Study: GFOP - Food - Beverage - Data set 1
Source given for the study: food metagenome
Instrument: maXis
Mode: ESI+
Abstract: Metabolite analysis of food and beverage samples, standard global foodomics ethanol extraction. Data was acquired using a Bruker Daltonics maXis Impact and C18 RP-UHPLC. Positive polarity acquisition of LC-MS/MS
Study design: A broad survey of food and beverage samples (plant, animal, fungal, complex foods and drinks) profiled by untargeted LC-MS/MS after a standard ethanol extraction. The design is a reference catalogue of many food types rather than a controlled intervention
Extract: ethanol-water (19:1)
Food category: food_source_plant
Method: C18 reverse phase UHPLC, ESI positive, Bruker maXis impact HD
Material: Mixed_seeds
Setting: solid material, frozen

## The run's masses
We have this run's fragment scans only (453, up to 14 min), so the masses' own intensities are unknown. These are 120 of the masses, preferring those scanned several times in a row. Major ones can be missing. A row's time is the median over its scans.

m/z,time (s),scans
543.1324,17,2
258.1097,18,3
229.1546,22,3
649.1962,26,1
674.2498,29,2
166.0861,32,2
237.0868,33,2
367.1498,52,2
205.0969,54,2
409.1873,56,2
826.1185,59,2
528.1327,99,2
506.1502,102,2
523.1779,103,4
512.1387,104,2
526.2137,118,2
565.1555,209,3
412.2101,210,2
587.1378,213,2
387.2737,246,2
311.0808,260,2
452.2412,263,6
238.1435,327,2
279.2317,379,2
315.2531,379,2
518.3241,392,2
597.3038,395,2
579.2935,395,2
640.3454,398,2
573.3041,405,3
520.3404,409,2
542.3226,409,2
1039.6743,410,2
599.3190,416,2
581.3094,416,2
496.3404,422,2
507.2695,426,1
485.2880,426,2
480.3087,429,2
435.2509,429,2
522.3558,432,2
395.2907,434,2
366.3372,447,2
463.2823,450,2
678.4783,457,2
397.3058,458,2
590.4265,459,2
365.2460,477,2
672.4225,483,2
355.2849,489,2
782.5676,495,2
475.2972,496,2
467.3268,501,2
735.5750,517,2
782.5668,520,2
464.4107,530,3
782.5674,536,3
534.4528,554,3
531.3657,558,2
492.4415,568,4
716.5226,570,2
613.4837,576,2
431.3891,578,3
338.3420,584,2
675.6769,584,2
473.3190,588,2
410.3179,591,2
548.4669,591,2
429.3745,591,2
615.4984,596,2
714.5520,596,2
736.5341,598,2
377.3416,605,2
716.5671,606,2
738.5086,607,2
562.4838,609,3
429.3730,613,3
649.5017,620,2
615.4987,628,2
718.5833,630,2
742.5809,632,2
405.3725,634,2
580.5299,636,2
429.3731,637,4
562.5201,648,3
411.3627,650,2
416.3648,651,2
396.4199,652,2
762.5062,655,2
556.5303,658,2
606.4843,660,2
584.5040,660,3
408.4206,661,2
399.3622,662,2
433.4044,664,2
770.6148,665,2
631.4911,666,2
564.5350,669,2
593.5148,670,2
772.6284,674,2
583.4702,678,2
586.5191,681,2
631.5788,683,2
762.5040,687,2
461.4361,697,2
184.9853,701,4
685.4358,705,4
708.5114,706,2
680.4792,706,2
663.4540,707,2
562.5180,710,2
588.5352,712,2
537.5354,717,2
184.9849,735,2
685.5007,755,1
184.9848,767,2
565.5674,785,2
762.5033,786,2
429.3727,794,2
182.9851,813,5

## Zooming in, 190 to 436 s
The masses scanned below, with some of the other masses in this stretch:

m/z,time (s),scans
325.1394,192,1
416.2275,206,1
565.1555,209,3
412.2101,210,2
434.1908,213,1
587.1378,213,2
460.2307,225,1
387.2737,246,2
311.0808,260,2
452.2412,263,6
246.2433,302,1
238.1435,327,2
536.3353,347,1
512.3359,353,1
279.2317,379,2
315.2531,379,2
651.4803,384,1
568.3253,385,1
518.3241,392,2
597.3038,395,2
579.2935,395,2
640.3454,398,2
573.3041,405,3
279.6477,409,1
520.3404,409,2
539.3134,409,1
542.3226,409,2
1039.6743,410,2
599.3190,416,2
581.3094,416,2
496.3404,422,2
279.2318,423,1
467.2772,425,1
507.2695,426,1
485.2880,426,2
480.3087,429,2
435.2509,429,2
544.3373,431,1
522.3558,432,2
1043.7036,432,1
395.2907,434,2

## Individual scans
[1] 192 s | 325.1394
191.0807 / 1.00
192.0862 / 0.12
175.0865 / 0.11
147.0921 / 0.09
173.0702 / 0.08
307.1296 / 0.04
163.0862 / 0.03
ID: [M+H]+ of C15H20N2O6, probably Quinoxalinedione + 2Methyl +, Cc1cc2[nH]c(=O)c(=O)n(CC(O)C(O)C(O)CO)c2cc1C. Estimated probability 0.79.
Peak assignments: m/z 147.0921 C9H11N2+; m/z 173.0702 C10H9N2O+; m/z 175.0865 C10H11N2O+; m/z 191.0807 C10H11N2O2+ (piece *n1c(=O)c(=O)[nH]c2cc(C)c(C)cc21); m/z 307.1296 C15H19N2O5+ loss of H2O
Candidates for C15H20N2O6 [M+H]+, with the chance of each: 79% Quinoxalinedione + 2Methyl +, Cc1cc2[nH]c(=O)c(=O)n(CC(O)C(O)C(O)CO)c2cc1C; 5% Cc1cc2[nH]c(=O)c(=O)[nH]c2c(CC(O)C(O)C(O)CO)c1C; 16% other

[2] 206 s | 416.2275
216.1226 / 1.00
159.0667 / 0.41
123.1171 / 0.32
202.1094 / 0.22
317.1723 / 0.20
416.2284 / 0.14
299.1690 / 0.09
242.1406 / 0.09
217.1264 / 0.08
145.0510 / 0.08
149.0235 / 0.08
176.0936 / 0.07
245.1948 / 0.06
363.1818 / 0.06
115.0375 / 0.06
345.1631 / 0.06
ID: C20H34NO8+; most likely C20H33NO8 as [M+H]+. No structure assigned. This scan alone may not settle the call. Estimated probability 0.89.
Peak assignments: m/z 123.1171 C9H15+; m/z 149.0235 C8H5O3+; m/z 216.1226 C10H18NO4+; m/z 299.1690 C12H27O8+; m/z 416.2284 C20H34NO8+ (precursor)

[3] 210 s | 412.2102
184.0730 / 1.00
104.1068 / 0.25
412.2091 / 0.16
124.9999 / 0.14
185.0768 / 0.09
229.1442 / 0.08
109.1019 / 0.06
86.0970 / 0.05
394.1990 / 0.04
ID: Tentatively the lipid LPC 9:1;O (C17H34NO8P, [M+H]+). Estimated probability 0.51.
Peak assignments: m/z 86.0970 C5H12N+; m/z 104.1068 C5H14NO+; m/z 109.1019 C8H13+; m/z 124.9999 C2H6O4P+; m/z 184.0730 C5H15NO4P+; m/z 229.1442 C12H21O4+; m/z 394.1990 C17H33NO7P+ loss of H2O; m/z 412.2091 C17H35NO8P+ (precursor)

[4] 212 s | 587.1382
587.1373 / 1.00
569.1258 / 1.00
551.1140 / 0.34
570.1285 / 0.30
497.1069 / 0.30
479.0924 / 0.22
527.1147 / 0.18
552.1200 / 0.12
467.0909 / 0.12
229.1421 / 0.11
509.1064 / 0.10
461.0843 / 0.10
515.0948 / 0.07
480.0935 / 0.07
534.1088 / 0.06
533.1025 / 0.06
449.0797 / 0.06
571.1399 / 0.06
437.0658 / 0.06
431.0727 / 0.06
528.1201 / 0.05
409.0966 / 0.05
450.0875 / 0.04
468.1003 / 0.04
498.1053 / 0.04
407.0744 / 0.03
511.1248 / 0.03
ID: Tentatively Schaftoside, O=c1cc(-c2ccc(O)cc2)oc2c(C3OCC(O)C(O)C3O)c(O)c(C3OC(CO)C(O)C(O)C3O)c(O)c12 (C26H28O14, [M+Na]+). Estimated probability 0.60.
Peak assignments: m/z 229.1421 C12H21O4+; m/z 479.0924 C23H20NaO10+; m/z 527.1147 C24H24NaO12+ loss of C2H4O2; m/z 569.1258 C26H26NaO13+ loss of H2O; m/z 587.1373 C26H28NaO14+ (precursor)
Candidates for C26H28O14 [M+Na]+, with the chance of each: 60% Schaftoside, O=c1cc(-c2ccc(O)cc2)oc2c(C3OCC(O)C(O)C3O)c(O)c(C3OC(CO)C(O)C(O)C3O)c(O)c12; 11% Isoschaftoside, O=c1cc(-c2ccc(O)cc2)oc2c(C3OC(CO)C(O)C(O)C3O)c(O)c(C3OCC(O)C(O)C3O)c(O)c12; 3% COc1ccc(-c2cc(=O)c3c(O)c(C4OCC(O)C(O)C4O)c(O)c(C4OCC(O)C(O)C4O)c3o2)cc1O; 26% other

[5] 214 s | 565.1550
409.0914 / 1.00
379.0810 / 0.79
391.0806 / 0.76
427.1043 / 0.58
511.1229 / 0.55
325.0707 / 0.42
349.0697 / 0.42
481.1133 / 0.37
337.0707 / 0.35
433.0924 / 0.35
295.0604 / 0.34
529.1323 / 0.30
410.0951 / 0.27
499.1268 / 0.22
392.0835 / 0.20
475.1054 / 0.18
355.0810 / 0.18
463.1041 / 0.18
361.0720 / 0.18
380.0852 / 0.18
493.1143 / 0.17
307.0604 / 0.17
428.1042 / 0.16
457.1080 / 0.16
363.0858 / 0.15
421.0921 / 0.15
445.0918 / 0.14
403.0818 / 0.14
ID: Appears at about the same time as scan 4, and the two masses fit one molecule, C26H28O14, as [M+Na]+ there and [M+H]+ here. That would make the ion C26H29O14+.

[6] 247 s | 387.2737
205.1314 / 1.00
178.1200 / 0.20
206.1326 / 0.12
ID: The ion is C20H36N4NaO2+. Estimated probability 0.98.
Peak assignments: m/z 178.1200 C9H17NNaO+; m/z 205.1314 C10H18N2NaO+

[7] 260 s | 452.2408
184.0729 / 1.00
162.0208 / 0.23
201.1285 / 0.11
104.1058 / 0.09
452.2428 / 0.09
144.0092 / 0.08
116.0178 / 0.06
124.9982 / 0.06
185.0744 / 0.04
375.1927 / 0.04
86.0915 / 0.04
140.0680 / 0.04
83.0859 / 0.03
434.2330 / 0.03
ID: Tentative composition C20H39NO8P+. Another ion of the same compound would help confirm this. Estimated probability 0.76.
Peak assignments: m/z 184.0729 C5H15NO4P+; m/z 375.1927 C18H32O6P+ loss of C2H7NO2; m/z 452.2428 C20H39NO8P+ (precursor)

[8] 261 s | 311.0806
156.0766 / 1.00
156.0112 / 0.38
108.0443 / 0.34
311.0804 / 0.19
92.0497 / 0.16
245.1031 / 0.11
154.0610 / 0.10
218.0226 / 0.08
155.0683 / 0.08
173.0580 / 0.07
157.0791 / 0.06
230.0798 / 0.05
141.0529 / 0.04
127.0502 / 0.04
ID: [M+H]+ of C12H14N4O4S, probably Sulfadimethoxine, COc1cc(NS(=O)(=O)c2ccc(N)cc2)nc(OC)n1. Estimated probability 0.79.
Peak assignments: m/z 92.0497 C6H6N+ (piece *c1ccc(N)cc1); m/z 108.0443 C6H6NO+; m/z 154.0610 C6H8N3O2+ (piece *Nc1cc(OC)nc(OC)n1); m/z 156.0112 C6H6NO2S+ (piece *S(=O)(=O)c1ccc(N)cc1); m/z 156.0766 C6H10N3O2+ (piece *Nc1cc(OC)nc(OC)n1); m/z 218.0226 C6H8N3O4S+ (piece *S(=O)(=O)Nc1cc(OC)nc(OC)n1); m/z 245.1031 C12H13N4O2+ loss of H2O2S; m/z 311.0804 C12H15N4O4S+ (precursor)
Candidates for C12H14N4O4S [M+H]+, with the chance of each: 79% Sulfadimethoxine, COc1cc(NS(=O)(=O)c2ccc(N)cc2)nc(OC)n1; 9% sulphamoprine, COc1cc(OC)nc(NS(=O)(=O)c2ccc(N)cc2)n1; 5% Sulfadoxine, COc1ncnc(NS(=O)(=O)c2ccc(N)cc2)c1OC; 7% other

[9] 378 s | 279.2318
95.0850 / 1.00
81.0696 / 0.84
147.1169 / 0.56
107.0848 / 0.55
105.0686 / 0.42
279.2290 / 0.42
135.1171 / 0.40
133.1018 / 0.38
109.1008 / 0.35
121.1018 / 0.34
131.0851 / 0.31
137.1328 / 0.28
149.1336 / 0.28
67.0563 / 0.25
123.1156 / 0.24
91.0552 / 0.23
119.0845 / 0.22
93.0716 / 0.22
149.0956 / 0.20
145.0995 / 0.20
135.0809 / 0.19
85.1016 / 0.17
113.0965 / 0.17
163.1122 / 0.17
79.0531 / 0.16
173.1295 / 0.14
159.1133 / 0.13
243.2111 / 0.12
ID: The ion is C18H31O2+. Estimated probability 1.00.
Peak assignments: m/z 81.0696 C6H9+; m/z 85.1016 C6H13+; m/z 95.0850 C7H11+; m/z 107.0848 C8H11+; m/z 109.1008 C8H13+; m/z 113.0965 C7H13O+; m/z 119.0845 C9H11+; m/z 121.1018 C9H13+; m/z 131.0851 C10H11+; m/z 133.1018 C10H13+; m/z 135.0809 C9H11O+; m/z 135.1171 C10H15+; m/z 137.1328 C10H17+; m/z 147.1169 C11H15+; m/z 149.0956 C10H13O+; m/z 163.1122 C11H15O+; m/z 243.2111 C18H27+ loss of 2 H2O; m/z 279.2290 C18H31O2+ (precursor)

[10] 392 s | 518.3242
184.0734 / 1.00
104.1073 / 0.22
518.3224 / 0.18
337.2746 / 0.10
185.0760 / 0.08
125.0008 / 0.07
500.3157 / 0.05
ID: Lipid: LPC 18:3 (C26H48NO7P, [M+H]+). Double-bond position and branching are not determined.
Peak assignments: m/z 104.1073 C5H14NO+; m/z 184.0734 C5H15NO4P+; m/z 337.2746 C21H37O3+; m/z 518.3224 C26H49NO7P+ (precursor)

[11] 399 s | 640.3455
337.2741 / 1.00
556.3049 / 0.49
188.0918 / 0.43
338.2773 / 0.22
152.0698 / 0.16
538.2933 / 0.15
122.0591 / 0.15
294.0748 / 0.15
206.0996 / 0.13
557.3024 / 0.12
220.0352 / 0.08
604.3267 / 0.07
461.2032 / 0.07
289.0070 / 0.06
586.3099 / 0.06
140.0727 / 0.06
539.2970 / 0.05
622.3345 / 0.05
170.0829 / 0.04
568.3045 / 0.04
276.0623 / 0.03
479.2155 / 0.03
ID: C29H55NO12P+; most likely C29H54NO12P as [M+H]+. No structure assigned. Estimated probability 0.98. Class: Glycerophospholipids.
Peak assignments: m/z 122.0591 C7H8NO+; m/z 152.0698 C8H10NO2+; m/z 188.0918 C8H14NO4+; m/z 337.2741 C21H37O3+; m/z 538.2933 C28H45NO7P+; m/z 556.3049 C28H47NO8P+; m/z 604.3267 C29H51NO10P+ loss of 2 H2O; m/z 622.3345 C29H53NO11P+ loss of H2O
Candidates for C29H54NO12P [M+H]+, with the chance of each: 44% CCCCCC=CCC=CCCCCCCCC(=O)OCC(O)COP(=O)(O)OCCNCC1(O)OCC(O)C(O)C1O; 27% CCCCCC=CCC=CCCCCCCCC(=O)OC(CO)COP(=O)(O)OCCNCC1(O)OCC(O)C(O)C1O; 6% Hexosyl LPE 18:2, CCCCCC=CCC=CCCCCCCCC(=O)OC(CO)COP(=O)(O)OCCNC1OC(CO)C(O)C(O)C1O; 23% other

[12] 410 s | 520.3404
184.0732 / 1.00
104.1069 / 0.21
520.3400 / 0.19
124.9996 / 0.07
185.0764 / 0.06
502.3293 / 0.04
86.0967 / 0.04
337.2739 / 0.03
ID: Lipid: LPC 18:2 (C26H50NO7P, [M+H]+).
Peak assignments: m/z 104.1069 C5H14NO+; m/z 124.9996 C2H6O4P+; m/z 184.0732 C5H15NO4P+; m/z 502.3293 C26H49NO6P+ loss of H2O; m/z 520.3400 C26H51NO7P+ (precursor)

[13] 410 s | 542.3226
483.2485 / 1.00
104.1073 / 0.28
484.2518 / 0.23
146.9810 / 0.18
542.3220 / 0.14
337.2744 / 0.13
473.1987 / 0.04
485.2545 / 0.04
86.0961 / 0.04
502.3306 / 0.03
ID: Comes out with scan 12, and together they fit one molecule, C26H50NO7P, as [M+H]+ there and [M+Na]+ here. That would make the ion C26H50NNaO7P+.
Peak assignments: m/z 104.1073 C5H14NO+; m/z 146.9810 C2H5NaO4P+; m/z 337.2744 C21H37O3+; m/z 483.2485 C23H41NaO7P+ loss of C3H9N; m/z 542.3220 C26H50NNaO7P+ (precursor)

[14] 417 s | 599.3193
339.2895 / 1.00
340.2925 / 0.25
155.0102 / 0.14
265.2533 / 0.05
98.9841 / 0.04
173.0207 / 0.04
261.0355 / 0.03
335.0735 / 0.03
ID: C27H52O12P+; most likely C27H51O12P as [M+H]+. No structure assigned. Estimated probability 0.99.
Peak assignments: m/z 98.9841 H4O4P+; m/z 155.0102 C3H8O5P+; m/z 265.2533 C18H33O+; m/z 339.2895 C21H39O3+

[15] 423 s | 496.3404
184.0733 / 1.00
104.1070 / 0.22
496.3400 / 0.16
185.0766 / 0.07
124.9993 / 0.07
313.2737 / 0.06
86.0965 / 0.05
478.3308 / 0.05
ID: LPC 16:0, C24H50NO7P, [M+H]+; lysophosphatidylcholine by its class-specific fragments.
Peak assignments: m/z 86.0965 C5H12N+; m/z 104.1070 C5H14NO+; m/z 124.9993 C2H6O4P+; m/z 184.0733 C5H15NO4P+; m/z 313.2737 C19H37O3+; m/z 478.3308 C24H49NO6P+ loss of H2O; m/z 496.3400 C24H51NO7P+ (precursor)

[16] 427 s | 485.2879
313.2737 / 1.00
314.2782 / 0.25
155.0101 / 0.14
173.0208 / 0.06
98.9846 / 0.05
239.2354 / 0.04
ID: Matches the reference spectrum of LPG 16:0: C22H45O9P, ion [M+H]+. The spectrum gives chain length, not branching or attachment site.
Peak assignments: m/z 155.0101 C3H8O5P+; m/z 173.0208 C3H10O6P+; m/z 313.2737 C19H37O3+

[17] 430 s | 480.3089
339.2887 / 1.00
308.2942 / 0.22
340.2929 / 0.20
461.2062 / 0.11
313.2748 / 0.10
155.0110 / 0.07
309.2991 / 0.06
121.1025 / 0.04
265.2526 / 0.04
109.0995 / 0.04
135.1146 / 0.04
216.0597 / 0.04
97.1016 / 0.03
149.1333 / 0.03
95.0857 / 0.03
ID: Fragments are those of a lysophosphatidylethanolamine. Mass fits LPE 18:1, C23H46NO7P, as [M+H]+.
Peak assignments: m/z 155.0110 C3H8O5P+; m/z 265.2526 C18H33O+; m/z 308.2942 C20H38NO+; m/z 313.2748 C19H37O3+; m/z 339.2887 C21H39O3+

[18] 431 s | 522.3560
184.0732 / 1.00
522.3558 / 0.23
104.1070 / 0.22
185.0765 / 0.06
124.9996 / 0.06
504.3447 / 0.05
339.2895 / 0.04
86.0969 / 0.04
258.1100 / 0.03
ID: Fragments are those of a lysophosphatidylcholine. Mass fits LPC 18:1, C26H52NO7P, as [M+H]+.
Peak assignments: m/z 104.1070 C5H14NO+; m/z 124.9996 C2H6O4P+; m/z 184.0732 C5H15NO4P+; m/z 339.2895 C21H39O3+; m/z 504.3447 C26H51NO6P+ loss of H2O; m/z 522.3558 C26H53NO7P+ (precursor)

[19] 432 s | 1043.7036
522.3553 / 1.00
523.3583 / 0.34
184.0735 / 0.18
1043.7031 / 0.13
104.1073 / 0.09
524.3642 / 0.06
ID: Comes out with scan 18, and the two masses fit one molecule, C26H52NO7P, as [M+H]+ there and [2M+H]+ here. So this ion is probably C52H105N2O14P2+.

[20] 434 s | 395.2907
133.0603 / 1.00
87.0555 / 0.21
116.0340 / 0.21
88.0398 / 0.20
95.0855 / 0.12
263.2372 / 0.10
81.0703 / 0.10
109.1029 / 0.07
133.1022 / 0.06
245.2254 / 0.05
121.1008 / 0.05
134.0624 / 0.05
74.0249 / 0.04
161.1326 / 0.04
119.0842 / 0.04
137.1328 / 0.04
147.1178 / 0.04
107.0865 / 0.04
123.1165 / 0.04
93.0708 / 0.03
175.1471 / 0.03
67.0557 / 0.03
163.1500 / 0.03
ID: [M+H]+ of FA 18:2 amide of asparagine, C22H38N2O4; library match, given at the level the spectrum supports.
Peak assignments: m/z 81.0703 C6H9+; m/z 87.0555 C3H7N2O+; m/z 88.0398 C3H6NO2+; m/z 93.0708 C7H9+; m/z 95.0855 C7H11+; m/z 116.0340 C4H6NO3+; m/z 121.1008 C9H13+; m/z 123.1165 C9H15+; m/z 133.0603 C4H9N2O3+; m/z 137.1328 C10H17+; m/z 161.1326 C12H17+; m/z 175.1471 C13H19+; m/z 245.2254 C18H29+; m/z 263.2372 C18H31O+

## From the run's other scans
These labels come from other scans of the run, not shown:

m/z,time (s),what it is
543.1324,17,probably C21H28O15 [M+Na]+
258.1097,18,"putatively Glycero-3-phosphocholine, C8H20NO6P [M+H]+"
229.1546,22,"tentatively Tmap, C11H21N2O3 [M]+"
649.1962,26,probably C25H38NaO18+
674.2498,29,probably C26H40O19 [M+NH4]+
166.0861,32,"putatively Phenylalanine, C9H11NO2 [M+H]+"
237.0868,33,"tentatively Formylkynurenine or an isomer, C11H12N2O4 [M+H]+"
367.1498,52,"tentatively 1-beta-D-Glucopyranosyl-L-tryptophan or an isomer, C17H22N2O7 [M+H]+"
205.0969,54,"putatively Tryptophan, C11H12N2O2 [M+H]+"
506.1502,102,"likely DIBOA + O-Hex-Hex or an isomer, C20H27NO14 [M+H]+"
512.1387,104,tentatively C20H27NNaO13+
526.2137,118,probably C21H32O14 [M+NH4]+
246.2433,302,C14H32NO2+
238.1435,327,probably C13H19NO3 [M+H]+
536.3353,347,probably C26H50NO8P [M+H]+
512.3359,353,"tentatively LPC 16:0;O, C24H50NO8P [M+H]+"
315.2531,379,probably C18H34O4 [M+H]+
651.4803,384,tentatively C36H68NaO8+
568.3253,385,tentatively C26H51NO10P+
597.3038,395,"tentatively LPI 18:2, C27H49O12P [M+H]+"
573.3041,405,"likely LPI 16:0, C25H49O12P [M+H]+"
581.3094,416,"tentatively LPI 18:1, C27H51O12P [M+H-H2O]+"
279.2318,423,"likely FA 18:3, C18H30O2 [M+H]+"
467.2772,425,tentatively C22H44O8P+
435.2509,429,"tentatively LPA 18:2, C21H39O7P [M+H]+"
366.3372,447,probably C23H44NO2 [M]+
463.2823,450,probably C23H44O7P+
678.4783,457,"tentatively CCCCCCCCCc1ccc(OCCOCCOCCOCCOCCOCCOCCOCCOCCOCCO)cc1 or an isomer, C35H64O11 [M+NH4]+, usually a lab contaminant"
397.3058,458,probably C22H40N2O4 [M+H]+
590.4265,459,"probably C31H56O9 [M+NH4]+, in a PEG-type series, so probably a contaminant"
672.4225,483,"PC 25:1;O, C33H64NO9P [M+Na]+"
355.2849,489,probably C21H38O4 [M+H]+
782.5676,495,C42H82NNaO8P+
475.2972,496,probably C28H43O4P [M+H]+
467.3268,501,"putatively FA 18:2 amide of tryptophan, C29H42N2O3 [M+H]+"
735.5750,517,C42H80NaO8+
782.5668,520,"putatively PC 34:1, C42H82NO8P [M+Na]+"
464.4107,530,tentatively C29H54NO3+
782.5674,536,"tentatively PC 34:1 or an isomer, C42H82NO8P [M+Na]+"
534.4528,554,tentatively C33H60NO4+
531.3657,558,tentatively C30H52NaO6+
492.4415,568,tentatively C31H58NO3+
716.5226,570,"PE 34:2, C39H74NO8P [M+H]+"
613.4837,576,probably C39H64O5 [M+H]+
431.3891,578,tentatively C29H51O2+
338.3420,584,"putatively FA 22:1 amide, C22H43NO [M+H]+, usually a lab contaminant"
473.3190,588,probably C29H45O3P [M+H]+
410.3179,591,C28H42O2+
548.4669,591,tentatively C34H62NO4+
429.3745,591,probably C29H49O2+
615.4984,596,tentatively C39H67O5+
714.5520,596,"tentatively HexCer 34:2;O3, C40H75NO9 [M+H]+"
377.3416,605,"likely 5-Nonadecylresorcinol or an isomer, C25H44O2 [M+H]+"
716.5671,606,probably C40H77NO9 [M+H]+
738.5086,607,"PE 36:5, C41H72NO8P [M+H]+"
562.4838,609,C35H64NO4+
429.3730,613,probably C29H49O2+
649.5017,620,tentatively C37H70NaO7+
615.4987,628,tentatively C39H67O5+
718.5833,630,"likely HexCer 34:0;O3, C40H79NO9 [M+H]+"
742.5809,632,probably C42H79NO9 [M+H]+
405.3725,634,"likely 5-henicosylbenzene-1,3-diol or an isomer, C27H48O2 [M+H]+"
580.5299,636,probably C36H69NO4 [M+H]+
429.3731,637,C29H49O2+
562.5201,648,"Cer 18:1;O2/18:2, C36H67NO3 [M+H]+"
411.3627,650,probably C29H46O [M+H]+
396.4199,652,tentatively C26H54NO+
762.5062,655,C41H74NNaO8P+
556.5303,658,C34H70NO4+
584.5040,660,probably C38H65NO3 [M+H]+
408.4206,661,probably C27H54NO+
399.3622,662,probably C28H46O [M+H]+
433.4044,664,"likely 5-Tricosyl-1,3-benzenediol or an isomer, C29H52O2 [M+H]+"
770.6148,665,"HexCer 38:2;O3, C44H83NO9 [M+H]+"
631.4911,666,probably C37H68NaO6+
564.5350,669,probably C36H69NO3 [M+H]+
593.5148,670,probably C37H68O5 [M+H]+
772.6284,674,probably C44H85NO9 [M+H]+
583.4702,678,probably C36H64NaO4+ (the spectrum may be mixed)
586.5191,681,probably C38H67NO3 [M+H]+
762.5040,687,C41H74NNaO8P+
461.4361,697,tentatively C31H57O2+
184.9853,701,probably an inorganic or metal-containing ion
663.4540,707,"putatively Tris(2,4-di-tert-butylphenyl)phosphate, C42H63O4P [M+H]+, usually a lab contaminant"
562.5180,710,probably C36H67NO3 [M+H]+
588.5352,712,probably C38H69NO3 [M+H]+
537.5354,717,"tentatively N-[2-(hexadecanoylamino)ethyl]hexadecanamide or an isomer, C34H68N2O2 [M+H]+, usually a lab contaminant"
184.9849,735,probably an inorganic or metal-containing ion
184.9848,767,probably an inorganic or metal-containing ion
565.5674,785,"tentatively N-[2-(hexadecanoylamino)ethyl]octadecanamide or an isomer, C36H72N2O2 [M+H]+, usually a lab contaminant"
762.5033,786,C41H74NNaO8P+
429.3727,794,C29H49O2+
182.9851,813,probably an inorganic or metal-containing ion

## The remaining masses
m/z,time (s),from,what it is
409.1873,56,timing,probably [2M+H]+ of the molecule that gives 205.0969 (putatively Tryptophan)
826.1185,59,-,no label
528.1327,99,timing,probably [M+Na]+ of the molecule that gives 506.1502 (likely DIBOA + O-Hex-Hex or an isomer)
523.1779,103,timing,probably [M+NH4]+ of the molecule that gives 506.1502 (likely DIBOA + O-Hex-Hex or an isomer)
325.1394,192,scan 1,"likely Quinoxalinedione + 2Methyl +, C15H20N2O6 [M+H]+"
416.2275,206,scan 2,probably C20H33NO8 [M+H]+
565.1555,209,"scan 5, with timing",probably [M+H]+ of the molecule that gives 587.1378 (tentatively Schaftoside)
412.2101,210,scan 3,"tentatively LPC 9:1;O, C17H34NO8P [M+H]+"
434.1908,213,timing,probably [M+Na]+ of the molecule that gives 412.2101 (tentatively LPC 9:1;O)
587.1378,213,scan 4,"tentatively Schaftoside, C26H28O14 [M+Na]+"
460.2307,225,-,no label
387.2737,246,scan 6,C20H36N4NaO2+
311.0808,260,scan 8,"likely Sulfadimethoxine, C12H14N4O4S [M+H]+, often an added standard"
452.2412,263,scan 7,tentatively C20H39NO8P+
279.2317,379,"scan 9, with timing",probably [M+H-2H2O]+ of the molecule that gives 315.2531 (C18H34O4)
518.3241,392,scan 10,"LPC 18:3, C26H48NO7P [M+H]+"
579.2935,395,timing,probably [M+H-H2O]+ of the molecule that gives 597.3038 (tentatively LPI 18:2)
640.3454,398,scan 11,probably C29H54NO12P [M+H]+
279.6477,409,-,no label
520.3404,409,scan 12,"LPC 18:2, C26H50NO7P [M+H]+"
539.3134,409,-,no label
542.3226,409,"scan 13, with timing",probably [M+Na]+ of the molecule that gives 520.3404 (LPC 18:2)
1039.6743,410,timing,probably [2M+H]+ of the molecule that gives 520.3404 (LPC 18:2)
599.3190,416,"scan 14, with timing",probably [M+H]+ of the molecule that gives 581.3094 (tentatively LPI 18:1)
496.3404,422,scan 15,"LPC 16:0, C24H50NO7P [M+H]+"
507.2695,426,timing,probably [M+Na]+ of the molecule that gives 485.2880 (putatively LPG 16:0)
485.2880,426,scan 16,"putatively LPG 16:0, C22H45O9P [M+H]+"
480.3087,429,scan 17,"LPE 18:1, C23H46NO7P [M+H]+"
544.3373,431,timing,probably [M+Na]+ of the molecule that gives 522.3558 (LPC 18:1)
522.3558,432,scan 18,"LPC 18:1, C26H52NO7P [M+H]+"
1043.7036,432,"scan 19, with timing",probably [2M+H]+ of the molecule that gives 522.3558 (LPC 18:1)
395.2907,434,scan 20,"putatively FA 18:2 amide of asparagine, C22H38N2O4 [M+H]+"
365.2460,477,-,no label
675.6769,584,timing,"probably [2M+H]+ of the molecule that gives 338.3420 (putatively FA 22:1 amide), usually a lab contaminant"
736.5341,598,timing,probably [M+Na]+ of the molecule that gives 714.5520 (tentatively HexCer 34:2;O3)
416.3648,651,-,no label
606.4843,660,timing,probably [M+Na]+ of the molecule that gives 584.5040 (C38H65NO3)
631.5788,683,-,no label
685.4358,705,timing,"probably [M+Na]+ of the molecule that gives 663.4540 (putatively Tris(2,4-di-tert-butylphenyl)phosphate), usually a lab contaminant"
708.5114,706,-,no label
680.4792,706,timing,"probably [M+NH4]+ of the molecule that gives 663.4540 (putatively Tris(2,4-di-tert-butylphenyl)phosphate), usually a lab contaminant"
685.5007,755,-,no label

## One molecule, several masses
- At 54 s, 2 masses probably come from one molecule, putatively Tryptophan (C11H12N2O2): 205.0969 [M+H]+ and 409.1873 [2M+H]+.
- At 102 s, 3 masses probably come from one molecule, likely DIBOA + O-Hex-Hex or an isomer (C20H27NO14): 506.1502 [M+H]+, 528.1327 [M+Na]+ and 523.1779 [M+NH4]+.
- At 210 s, 2 masses probably come from one molecule, tentatively LPC 9:1;O (C17H34NO8P): 412.2101 [M+H]+ and 434.1908 [M+Na]+.
- At 213 s, 2 masses probably come from one molecule, tentatively Schaftoside (C26H28O14): 587.1378 [M+Na]+ and 565.1555 [M+H]+.
- At 379 s, 2 masses probably come from one molecule, C18H34O4: 315.2531 [M+H]+ and 279.2317 [M+H-2H2O]+.
- At 395 s, 2 masses probably come from one molecule, tentatively LPI 18:2 (C27H49O12P): 597.3038 [M+H]+ and 579.2935 [M+H-H2O]+.
- At 409 s, 3 masses probably come from one molecule, LPC 18:2 (C26H50NO7P): 520.3404 [M+H]+, 542.3226 [M+Na]+ and 1039.6743 [2M+H]+.
- At 416 s, 2 masses probably come from one molecule, tentatively LPI 18:1 (C27H51O12P): 581.3094 [M+H-H2O]+ and 599.3190 [M+H]+.
- At 426 s, 2 masses probably come from one molecule, putatively LPG 16:0 (C22H45O9P): 485.2880 [M+H]+ and 507.2695 [M+Na]+.
- At 432 s, 3 masses probably come from one molecule, LPC 18:1 (C26H52NO7P): 522.3558 [M+H]+, 544.3373 [M+Na]+ and 1043.7036 [2M+H]+.
- At 584 s, 2 masses probably come from one molecule, putatively FA 22:1 amide (C22H43NO), usually a lab contaminant: 338.3420 [M+H]+ and 675.6769 [2M+H]+.
- At 596 s, 2 masses probably come from one molecule, tentatively HexCer 34:2;O3 (C40H75NO9): 714.5520 [M+H]+ and 736.5341 [M+Na]+.
- At 660 s, 2 masses probably come from one molecule, C38H65NO3: 584.5040 [M+H]+ and 606.4843 [M+Na]+.
- At 707 s, 3 masses probably come from one molecule, putatively Tris(2,4-di-tert-butylphenyl)phosphate (C42H63O4P), usually a lab contaminant: 663.4540 [M+H]+, 685.4358 [M+Na]+ and 680.4792 [M+NH4]+.